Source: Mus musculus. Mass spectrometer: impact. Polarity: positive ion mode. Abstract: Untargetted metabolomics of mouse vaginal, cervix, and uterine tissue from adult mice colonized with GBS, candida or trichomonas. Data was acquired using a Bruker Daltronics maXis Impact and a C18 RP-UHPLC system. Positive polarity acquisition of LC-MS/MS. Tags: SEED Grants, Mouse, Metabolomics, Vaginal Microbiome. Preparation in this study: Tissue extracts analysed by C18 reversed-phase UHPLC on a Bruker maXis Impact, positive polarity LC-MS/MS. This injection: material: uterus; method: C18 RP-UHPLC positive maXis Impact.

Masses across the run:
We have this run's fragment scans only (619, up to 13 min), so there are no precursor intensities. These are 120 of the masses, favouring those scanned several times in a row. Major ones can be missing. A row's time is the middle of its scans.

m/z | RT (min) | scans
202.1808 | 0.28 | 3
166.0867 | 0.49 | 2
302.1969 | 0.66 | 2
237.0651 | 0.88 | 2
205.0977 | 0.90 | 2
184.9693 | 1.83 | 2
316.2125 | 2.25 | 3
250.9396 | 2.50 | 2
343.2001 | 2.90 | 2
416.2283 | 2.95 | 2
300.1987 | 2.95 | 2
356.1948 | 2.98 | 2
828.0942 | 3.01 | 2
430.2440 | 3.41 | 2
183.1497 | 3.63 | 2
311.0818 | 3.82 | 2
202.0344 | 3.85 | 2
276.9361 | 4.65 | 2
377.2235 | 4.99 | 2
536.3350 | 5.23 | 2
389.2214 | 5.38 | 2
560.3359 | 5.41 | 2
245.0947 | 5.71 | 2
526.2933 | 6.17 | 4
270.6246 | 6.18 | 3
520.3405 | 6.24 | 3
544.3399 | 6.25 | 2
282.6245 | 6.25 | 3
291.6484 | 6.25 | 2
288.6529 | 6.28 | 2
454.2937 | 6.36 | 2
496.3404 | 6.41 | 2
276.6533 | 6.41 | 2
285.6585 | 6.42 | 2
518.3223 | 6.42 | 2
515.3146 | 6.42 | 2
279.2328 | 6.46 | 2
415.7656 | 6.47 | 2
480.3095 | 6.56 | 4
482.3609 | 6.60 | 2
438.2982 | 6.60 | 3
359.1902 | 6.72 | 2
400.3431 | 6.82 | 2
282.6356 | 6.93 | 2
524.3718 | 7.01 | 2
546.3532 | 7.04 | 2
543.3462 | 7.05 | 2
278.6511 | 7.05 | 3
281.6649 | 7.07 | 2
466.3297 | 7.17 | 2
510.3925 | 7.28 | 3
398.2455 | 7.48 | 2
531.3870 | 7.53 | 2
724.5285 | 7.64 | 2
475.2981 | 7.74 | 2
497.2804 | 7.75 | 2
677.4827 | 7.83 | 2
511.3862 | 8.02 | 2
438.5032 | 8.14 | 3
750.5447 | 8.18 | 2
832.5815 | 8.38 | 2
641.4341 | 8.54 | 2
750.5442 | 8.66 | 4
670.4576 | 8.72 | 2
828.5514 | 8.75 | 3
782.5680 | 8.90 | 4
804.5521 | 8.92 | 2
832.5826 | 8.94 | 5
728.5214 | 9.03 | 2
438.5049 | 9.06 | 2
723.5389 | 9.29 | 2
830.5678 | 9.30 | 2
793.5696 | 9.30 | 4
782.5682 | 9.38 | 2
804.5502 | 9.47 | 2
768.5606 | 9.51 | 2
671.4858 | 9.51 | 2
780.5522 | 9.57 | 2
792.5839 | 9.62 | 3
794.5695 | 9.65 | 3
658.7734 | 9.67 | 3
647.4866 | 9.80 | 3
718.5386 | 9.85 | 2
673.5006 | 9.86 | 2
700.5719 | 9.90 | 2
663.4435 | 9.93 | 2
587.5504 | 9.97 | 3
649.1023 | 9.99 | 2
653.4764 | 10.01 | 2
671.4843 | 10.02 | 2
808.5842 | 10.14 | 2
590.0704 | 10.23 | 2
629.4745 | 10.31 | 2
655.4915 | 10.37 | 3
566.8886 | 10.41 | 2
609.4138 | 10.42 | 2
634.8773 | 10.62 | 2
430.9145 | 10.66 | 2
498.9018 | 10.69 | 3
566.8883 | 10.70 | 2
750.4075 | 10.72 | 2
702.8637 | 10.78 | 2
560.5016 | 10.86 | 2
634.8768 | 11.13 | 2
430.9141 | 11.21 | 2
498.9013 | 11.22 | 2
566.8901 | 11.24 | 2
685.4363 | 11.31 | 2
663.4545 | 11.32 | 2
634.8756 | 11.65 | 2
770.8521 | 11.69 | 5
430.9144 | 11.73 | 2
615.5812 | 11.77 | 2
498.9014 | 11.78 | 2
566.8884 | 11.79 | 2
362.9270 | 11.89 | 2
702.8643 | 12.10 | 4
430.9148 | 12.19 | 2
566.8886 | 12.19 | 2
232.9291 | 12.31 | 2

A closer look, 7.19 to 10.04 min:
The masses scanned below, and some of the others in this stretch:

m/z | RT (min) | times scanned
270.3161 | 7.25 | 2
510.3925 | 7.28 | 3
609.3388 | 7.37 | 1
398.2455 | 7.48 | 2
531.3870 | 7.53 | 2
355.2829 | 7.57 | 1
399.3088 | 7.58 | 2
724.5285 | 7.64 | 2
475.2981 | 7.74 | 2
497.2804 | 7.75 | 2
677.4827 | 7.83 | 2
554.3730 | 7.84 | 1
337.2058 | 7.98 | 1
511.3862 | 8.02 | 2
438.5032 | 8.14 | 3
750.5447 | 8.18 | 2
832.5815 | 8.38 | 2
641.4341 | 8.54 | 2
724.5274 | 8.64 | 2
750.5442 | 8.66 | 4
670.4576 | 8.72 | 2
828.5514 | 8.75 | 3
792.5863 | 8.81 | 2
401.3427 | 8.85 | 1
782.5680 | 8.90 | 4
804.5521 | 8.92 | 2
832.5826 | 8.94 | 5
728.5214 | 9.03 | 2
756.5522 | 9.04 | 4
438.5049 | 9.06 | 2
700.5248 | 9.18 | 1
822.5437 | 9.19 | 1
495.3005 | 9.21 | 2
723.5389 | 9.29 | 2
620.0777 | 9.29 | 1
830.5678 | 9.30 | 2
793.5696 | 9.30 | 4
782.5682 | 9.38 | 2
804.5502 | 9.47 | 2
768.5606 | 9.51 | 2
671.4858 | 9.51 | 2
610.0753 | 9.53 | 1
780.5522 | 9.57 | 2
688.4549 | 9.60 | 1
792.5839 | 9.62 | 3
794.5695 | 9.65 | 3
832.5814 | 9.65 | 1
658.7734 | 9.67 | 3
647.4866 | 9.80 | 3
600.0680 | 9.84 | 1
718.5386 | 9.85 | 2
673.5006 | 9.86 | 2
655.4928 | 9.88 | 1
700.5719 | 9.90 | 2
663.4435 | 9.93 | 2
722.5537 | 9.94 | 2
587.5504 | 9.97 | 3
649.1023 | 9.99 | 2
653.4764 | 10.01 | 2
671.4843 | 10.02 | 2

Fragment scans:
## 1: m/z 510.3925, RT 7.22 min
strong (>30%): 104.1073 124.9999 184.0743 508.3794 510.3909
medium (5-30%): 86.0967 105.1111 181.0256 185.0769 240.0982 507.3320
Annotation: C26H57NO6P+; most likely C26H56NO6P as [M+H]+. No structure assigned. Confidence 0.98. Likely class: Glycerophospholipids.
Peak assignments:
- 510.3909 precursor
- 184.0743 C5H15NO4P+
- 181.0256 C5H10O5P+
- 124.9999 C2H6O4P+
- 104.1073 C5H14NO+
- 86.0967 C5H12N+

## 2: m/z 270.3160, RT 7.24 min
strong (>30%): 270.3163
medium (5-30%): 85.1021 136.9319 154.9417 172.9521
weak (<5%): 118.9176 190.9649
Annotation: Composition C18H40N+; not identified further.

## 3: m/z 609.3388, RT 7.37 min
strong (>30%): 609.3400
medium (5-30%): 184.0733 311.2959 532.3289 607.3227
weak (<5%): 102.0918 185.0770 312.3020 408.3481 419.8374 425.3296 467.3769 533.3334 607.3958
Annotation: Candidate ion formulas, none certain: C31H49N2O10+, score 0.24.

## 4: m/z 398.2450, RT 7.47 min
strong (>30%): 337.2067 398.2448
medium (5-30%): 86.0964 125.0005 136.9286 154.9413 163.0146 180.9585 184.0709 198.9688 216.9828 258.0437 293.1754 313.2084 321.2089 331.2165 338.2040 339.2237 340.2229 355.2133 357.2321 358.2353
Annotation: Composition C26H33NNaO+; not identified further. Another ion of the same compound would help confirm this.

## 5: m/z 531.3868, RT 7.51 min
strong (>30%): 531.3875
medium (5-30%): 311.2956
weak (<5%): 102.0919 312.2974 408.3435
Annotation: Best ion formula, uncertain: C27H56NaO8+. Confidence 0.73. Likely class: Organooxygen compounds. Another ion of the same compound would help confirm this.
Peak assignments:
- 531.3875 precursor
- 311.2956 C20H39O2+

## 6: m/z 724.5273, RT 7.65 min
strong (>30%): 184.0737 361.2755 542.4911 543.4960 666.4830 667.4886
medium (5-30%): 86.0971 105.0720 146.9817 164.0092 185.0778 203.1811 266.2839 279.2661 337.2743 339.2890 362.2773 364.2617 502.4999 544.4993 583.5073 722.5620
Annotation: Composition C41H75NO7P+; not identified further.

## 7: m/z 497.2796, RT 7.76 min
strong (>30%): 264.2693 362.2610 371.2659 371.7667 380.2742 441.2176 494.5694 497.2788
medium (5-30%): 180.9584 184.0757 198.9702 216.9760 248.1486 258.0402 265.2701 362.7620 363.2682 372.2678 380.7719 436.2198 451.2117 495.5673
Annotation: [M+H]+ of C24H40N4O5S; best candidate, uncertain: Cc1c(C)c(S(=O)(=O)NC(N)=NCCCC(N)C(=O)OC(C)(C)C)c(C)c2c1OC(C)(C)CC2. A better scan would help confirm this. Confidence 0.53.
Peak assignments:
- 497.2788 precursor
- 441.2176 C20H33N4O5S+ loss of C4H8
- 380.2742 C21H38N3OS+
- 371.2659 C18H35N4O4+
- 264.2693 C18H34N+
- 258.0402 C13H8NO5+
Ranked candidates for C24H40N4O5S [M+H]+:
- Cc1c(C)c(S(=O)(=O)NC(N)=NCCCC(N)C(=O)OC(C)(C)C)c(C)c2c1OC(C)(C)CC2 (53%)
- something else (47%)

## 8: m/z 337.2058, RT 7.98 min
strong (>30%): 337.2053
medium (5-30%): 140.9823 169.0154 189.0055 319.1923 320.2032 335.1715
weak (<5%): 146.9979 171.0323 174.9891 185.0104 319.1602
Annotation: Best ion formula, uncertain: C19H30ClN2O+. A better scan would help confirm this.

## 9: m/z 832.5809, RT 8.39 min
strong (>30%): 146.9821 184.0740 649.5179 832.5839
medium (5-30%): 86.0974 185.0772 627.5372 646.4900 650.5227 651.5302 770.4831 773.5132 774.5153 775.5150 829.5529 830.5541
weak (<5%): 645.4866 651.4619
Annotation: Best ion formula, uncertain: C46H84NNaO8P+. A better scan would help confirm this. Confidence 0.64.
Peak assignments:
- 832.5839 precursor
- 773.5132 C43H75NaO8P+ loss of C3H9N
- 627.5372 C41H71O4+
- 146.9821 C2H5NaO4P+
- 86.0974 C5H12N+

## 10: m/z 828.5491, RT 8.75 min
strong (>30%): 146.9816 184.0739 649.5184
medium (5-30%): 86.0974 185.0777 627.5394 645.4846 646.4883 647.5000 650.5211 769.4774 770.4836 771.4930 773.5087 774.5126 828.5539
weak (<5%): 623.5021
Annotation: Best ion formula, uncertain: C46H80NNaO8P+. Confidence 0.53.
Peak assignments:
- 828.5539 precursor
- 773.5087 C43H75NaO8P+ loss of C3H5N
- 771.4930 C43H73NaO8P+ loss of C3H7N
- 769.4774 C43H71NaO8P+ loss of C3H9N
- 146.9816 C2H5NaO4P+
- 86.0974 C5H12N+

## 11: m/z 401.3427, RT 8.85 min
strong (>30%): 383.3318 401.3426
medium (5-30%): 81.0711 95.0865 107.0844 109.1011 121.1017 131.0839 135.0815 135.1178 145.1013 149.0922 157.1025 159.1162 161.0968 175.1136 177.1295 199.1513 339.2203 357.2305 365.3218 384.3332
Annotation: Composition C27H45O2+; not identified further.

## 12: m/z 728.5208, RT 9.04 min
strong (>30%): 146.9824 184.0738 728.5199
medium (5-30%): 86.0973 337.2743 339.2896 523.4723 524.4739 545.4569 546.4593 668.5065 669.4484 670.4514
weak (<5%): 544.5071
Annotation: Best ion formula, uncertain: C38H76NNaO8P+. Confidence 0.75.
Peak assignments:
- 728.5199 precursor
- 669.4484 C35H67NaO8P+ loss of C3H9N
- 544.5071 C34H67NNaO2+
- 339.2896 C21H39O3+
- 337.2743 C21H37O3+
- 146.9824 C2H5NaO4P+
- 86.0973 C5H12N+

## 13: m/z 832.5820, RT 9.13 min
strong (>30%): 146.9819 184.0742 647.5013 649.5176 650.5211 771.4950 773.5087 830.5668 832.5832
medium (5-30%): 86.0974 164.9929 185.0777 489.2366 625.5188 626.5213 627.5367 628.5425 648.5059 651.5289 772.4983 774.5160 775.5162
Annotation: Best ion formula, uncertain: C48H83NO8P+. A better scan would help confirm this. Confidence 0.79.
Peak assignments:
- 832.5832 precursor
- 775.5162 C44H74NO8P+•
- 649.5176 C36H74O7P+
- 647.5013 C36H72O7P+
- 627.5367 C41H71O4+
- 184.0742 C5H15NO4P+
- 86.0974 C5H12N+

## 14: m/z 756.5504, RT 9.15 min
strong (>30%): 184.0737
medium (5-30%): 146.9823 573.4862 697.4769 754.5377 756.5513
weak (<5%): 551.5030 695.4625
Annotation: C42H79NO8P+; most likely C42H78NO8P as [M+H]+. No structure assigned. Confidence 0.87. Likely class: Glycerophospholipids.
Peak assignments:
- 756.5513 precursor
- 551.5030 C35H67O4+
- 184.0737 C5H15NO4P+

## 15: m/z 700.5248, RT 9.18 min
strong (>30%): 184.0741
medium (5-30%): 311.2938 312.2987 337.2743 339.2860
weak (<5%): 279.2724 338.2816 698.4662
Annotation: Best ion formula, uncertain: C39H75NO7P+. Confidence 0.69.
Peak assignments:
- 338.2816 C17H41NO3P+
- 337.2743 C21H37O3+
- 184.0741 C5H15NO4P+

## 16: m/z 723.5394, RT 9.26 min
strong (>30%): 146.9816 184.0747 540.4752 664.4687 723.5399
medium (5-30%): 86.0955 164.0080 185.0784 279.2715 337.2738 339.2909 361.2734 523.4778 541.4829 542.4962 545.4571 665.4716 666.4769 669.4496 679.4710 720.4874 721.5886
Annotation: Composition C39H77N2NaO6P+; not identified further. A better scan would help confirm this. Confidence 0.92.
Peak assignments:
- 723.5399 precursor
- 664.4687 C36H68NNaO6P+ loss of C3H9N
- 540.4752 C34H63NNaO2+
- 164.0080 C2H8NNaO4P+
- 146.9816 C2H5NaO4P+

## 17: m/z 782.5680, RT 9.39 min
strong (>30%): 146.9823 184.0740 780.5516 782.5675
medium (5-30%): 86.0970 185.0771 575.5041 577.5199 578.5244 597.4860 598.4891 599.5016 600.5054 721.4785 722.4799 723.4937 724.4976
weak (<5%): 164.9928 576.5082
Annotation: Best ion formula, uncertain: C42H82NNaO8P+. Confidence 0.86.
Peak assignments:
- 782.5675 precursor
- 723.4937 C39H73NaO8P+ loss of C3H9N
- 599.5016 C37H68NaO4+
- 164.9928 C2H7NaO5P+
- 146.9823 C2H5NaO4P+
- 86.0970 C5H12N+

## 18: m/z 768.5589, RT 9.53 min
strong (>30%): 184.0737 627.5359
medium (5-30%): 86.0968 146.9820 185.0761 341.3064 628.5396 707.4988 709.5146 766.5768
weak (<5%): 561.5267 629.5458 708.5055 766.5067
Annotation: Best ion formula, uncertain: C43H79NO8P+. Confidence 0.88. Likely class: Glycerophospholipids. A better scan would help confirm this.
Peak assignments:
- 627.5359 C41H71O4+
- 561.5267 C37H69O3+
- 341.3064 C21H41O3+
- 184.0737 C5H15NO4P+
- 86.0968 C5H12N+

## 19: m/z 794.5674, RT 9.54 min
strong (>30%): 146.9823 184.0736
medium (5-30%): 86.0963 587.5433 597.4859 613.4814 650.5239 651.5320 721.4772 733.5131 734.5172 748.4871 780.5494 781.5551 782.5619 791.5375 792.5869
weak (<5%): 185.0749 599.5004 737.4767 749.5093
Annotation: C45H81NO8P+; most likely C45H80NO8P as [M+H]+. No structure assigned.

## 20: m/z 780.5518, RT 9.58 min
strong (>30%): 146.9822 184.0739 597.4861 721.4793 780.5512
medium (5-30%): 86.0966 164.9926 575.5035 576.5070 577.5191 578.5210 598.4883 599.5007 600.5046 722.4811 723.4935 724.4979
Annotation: A weak lead: PC 34:2, C42H80NO8P, [M+Na]+. Confidence 0.52.
Peak assignments:
- 780.5512 precursor
- 723.4935 C39H73NaO8P+ loss of C3H7N
- 721.4793 C39H71NaO8P+ loss of C3H9N
- 599.5007 C37H68NaO4+
- 164.9926 C2H7NaO5P+
- 146.9822 C2H5NaO4P+
- 86.0966 C5H12N+

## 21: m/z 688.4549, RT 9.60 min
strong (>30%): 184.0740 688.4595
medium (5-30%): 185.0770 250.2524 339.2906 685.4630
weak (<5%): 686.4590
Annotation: Likely the lipid PS O-30:3 (C36H66NO9P, [M+H]+). A better scan would help confirm this. Confidence 0.76.
Peak assignments:
- 688.4595 precursor
- 339.2906 C21H39O3+
- 184.0740 C5H15NO4P+

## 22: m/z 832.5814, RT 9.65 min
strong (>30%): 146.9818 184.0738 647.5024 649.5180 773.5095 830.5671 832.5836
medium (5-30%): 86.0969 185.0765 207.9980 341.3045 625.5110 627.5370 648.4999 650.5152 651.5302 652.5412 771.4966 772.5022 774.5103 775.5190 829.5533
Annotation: Best ion formula, uncertain: C46H84NNaO8P+. Confidence 0.75. Likely class: Glycerophospholipids. A better scan would help confirm this.
Peak assignments:
- 832.5836 precursor
- 773.5095 C43H75NaO8P+ loss of C3H9N
- 652.5412 C37H76NNaO4P+
- 627.5370 C41H71O4+
- 341.3045 C21H41O3+
- 207.9980 C3H8NNaO6P+
- 146.9818 C2H5NaO4P+
- 86.0969 C5H12N+

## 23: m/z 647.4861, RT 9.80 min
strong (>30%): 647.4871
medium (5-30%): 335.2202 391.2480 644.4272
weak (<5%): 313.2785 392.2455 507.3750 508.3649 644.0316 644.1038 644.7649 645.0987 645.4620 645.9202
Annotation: Best ion formula, uncertain: C37H68NaO7+. A better scan would help confirm this.

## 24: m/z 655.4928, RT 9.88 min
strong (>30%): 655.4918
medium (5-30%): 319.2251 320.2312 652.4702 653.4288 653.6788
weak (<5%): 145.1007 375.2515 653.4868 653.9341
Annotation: Best ion formula, uncertain: C39H68NaO6+. A better scan would help confirm this.

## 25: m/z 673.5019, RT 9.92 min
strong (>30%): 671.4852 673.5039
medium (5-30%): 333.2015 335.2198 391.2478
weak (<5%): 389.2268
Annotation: Best ion formula, uncertain: C39H70NaO7+. A better scan would help confirm this.

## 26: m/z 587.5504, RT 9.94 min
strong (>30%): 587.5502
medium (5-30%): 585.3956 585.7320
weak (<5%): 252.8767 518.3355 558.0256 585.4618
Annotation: Composition C36H72N2NaO2+; not identified further. Another ion of the same compound would help confirm this.

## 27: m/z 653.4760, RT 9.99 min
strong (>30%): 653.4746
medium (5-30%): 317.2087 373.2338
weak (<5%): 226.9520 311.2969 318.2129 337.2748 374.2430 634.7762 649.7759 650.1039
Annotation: Best ion formula, uncertain: C39H66NaO6+. Another ion of the same compound would help confirm this. Confidence 0.65.
Peak assignments:
- 653.4746 precursor
- 337.2748 C21H37O3+
- 317.2087 C18H30NaO3+

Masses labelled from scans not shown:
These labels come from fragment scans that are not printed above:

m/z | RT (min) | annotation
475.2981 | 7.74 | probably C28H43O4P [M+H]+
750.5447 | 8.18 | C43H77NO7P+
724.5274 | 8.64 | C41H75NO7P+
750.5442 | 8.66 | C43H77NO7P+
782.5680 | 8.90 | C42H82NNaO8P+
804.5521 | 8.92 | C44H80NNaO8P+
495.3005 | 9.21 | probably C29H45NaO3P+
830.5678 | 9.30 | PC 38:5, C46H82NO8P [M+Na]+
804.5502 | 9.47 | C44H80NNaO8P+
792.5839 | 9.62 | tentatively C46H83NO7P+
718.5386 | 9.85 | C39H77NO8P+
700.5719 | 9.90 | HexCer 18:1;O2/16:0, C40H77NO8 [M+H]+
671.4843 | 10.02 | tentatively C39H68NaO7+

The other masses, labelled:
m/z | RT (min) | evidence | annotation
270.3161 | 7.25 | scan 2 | probably C18H40N+
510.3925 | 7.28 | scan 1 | probably C26H56NO6P [M+H]+
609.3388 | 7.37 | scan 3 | no label
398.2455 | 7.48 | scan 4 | probably C26H33NNaO+
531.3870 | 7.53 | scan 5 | tentatively C27H56NaO8+
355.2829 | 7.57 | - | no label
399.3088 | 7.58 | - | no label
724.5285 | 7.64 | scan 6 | probably C41H75NO7P+
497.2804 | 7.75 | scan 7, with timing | tentatively Cc1c(C)c(S(=O)(=O)NC(N)=NCCCC(N)C(=O)OC(C)(C)C)c(C)c2c1OC(C)(C)CC2, C24H40N4O5S [M+H]+, though it may just be [M+Na]+ of the molecule that gives 475.2981 (C28H43O4P)
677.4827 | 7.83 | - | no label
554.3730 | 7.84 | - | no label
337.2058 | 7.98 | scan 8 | tentatively C19H30ClN2O+
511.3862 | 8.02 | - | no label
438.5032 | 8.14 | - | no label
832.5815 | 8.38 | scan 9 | tentatively C46H84NNaO8P+
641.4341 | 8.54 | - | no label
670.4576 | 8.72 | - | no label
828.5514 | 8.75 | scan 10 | tentatively C46H80NNaO8P+
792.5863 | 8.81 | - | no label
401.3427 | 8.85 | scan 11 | probably C27H45O2+
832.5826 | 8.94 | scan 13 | tentatively C48H83NO8P+
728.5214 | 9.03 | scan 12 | tentatively C38H76NNaO8P+
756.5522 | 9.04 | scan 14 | probably C42H78NO8P [M+H]+
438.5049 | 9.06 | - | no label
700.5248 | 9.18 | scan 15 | tentatively C39H75NO7P+
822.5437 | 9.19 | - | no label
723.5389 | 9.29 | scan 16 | probably C39H77N2NaO6P+
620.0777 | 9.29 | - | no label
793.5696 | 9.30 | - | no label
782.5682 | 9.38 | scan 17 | tentatively C42H82NNaO8P+
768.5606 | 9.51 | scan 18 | tentatively C43H79NO8P+
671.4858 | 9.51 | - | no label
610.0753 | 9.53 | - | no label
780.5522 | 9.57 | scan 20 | tentatively PC 34:2, C42H80NO8P [M+Na]+
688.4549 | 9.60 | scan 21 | likely PS O-30:3, C36H66NO9P [M+H]+
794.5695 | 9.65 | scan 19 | probably C45H80NO8P [M+H]+
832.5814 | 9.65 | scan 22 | tentatively C46H84NNaO8P+
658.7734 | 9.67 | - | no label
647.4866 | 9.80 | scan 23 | tentatively C37H68NaO7+
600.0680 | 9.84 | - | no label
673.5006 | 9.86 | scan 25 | tentatively C39H70NaO7+
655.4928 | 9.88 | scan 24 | tentatively C39H68NaO6+
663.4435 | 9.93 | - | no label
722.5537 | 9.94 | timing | probably [M+Na]+ of the molecule that gives 700.5719 (HexCer 18:1;O2/16:0)
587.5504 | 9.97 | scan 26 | probably C36H72N2NaO2+
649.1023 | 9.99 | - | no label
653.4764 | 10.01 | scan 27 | tentatively C39H66NaO6+

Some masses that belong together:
- At 9.90 min, 2 masses probably come from one molecule, HexCer 18:1;O2/16:0 (C40H77NO8): 700.5719 [M+H]+ and 722.5537 [M+Na]+.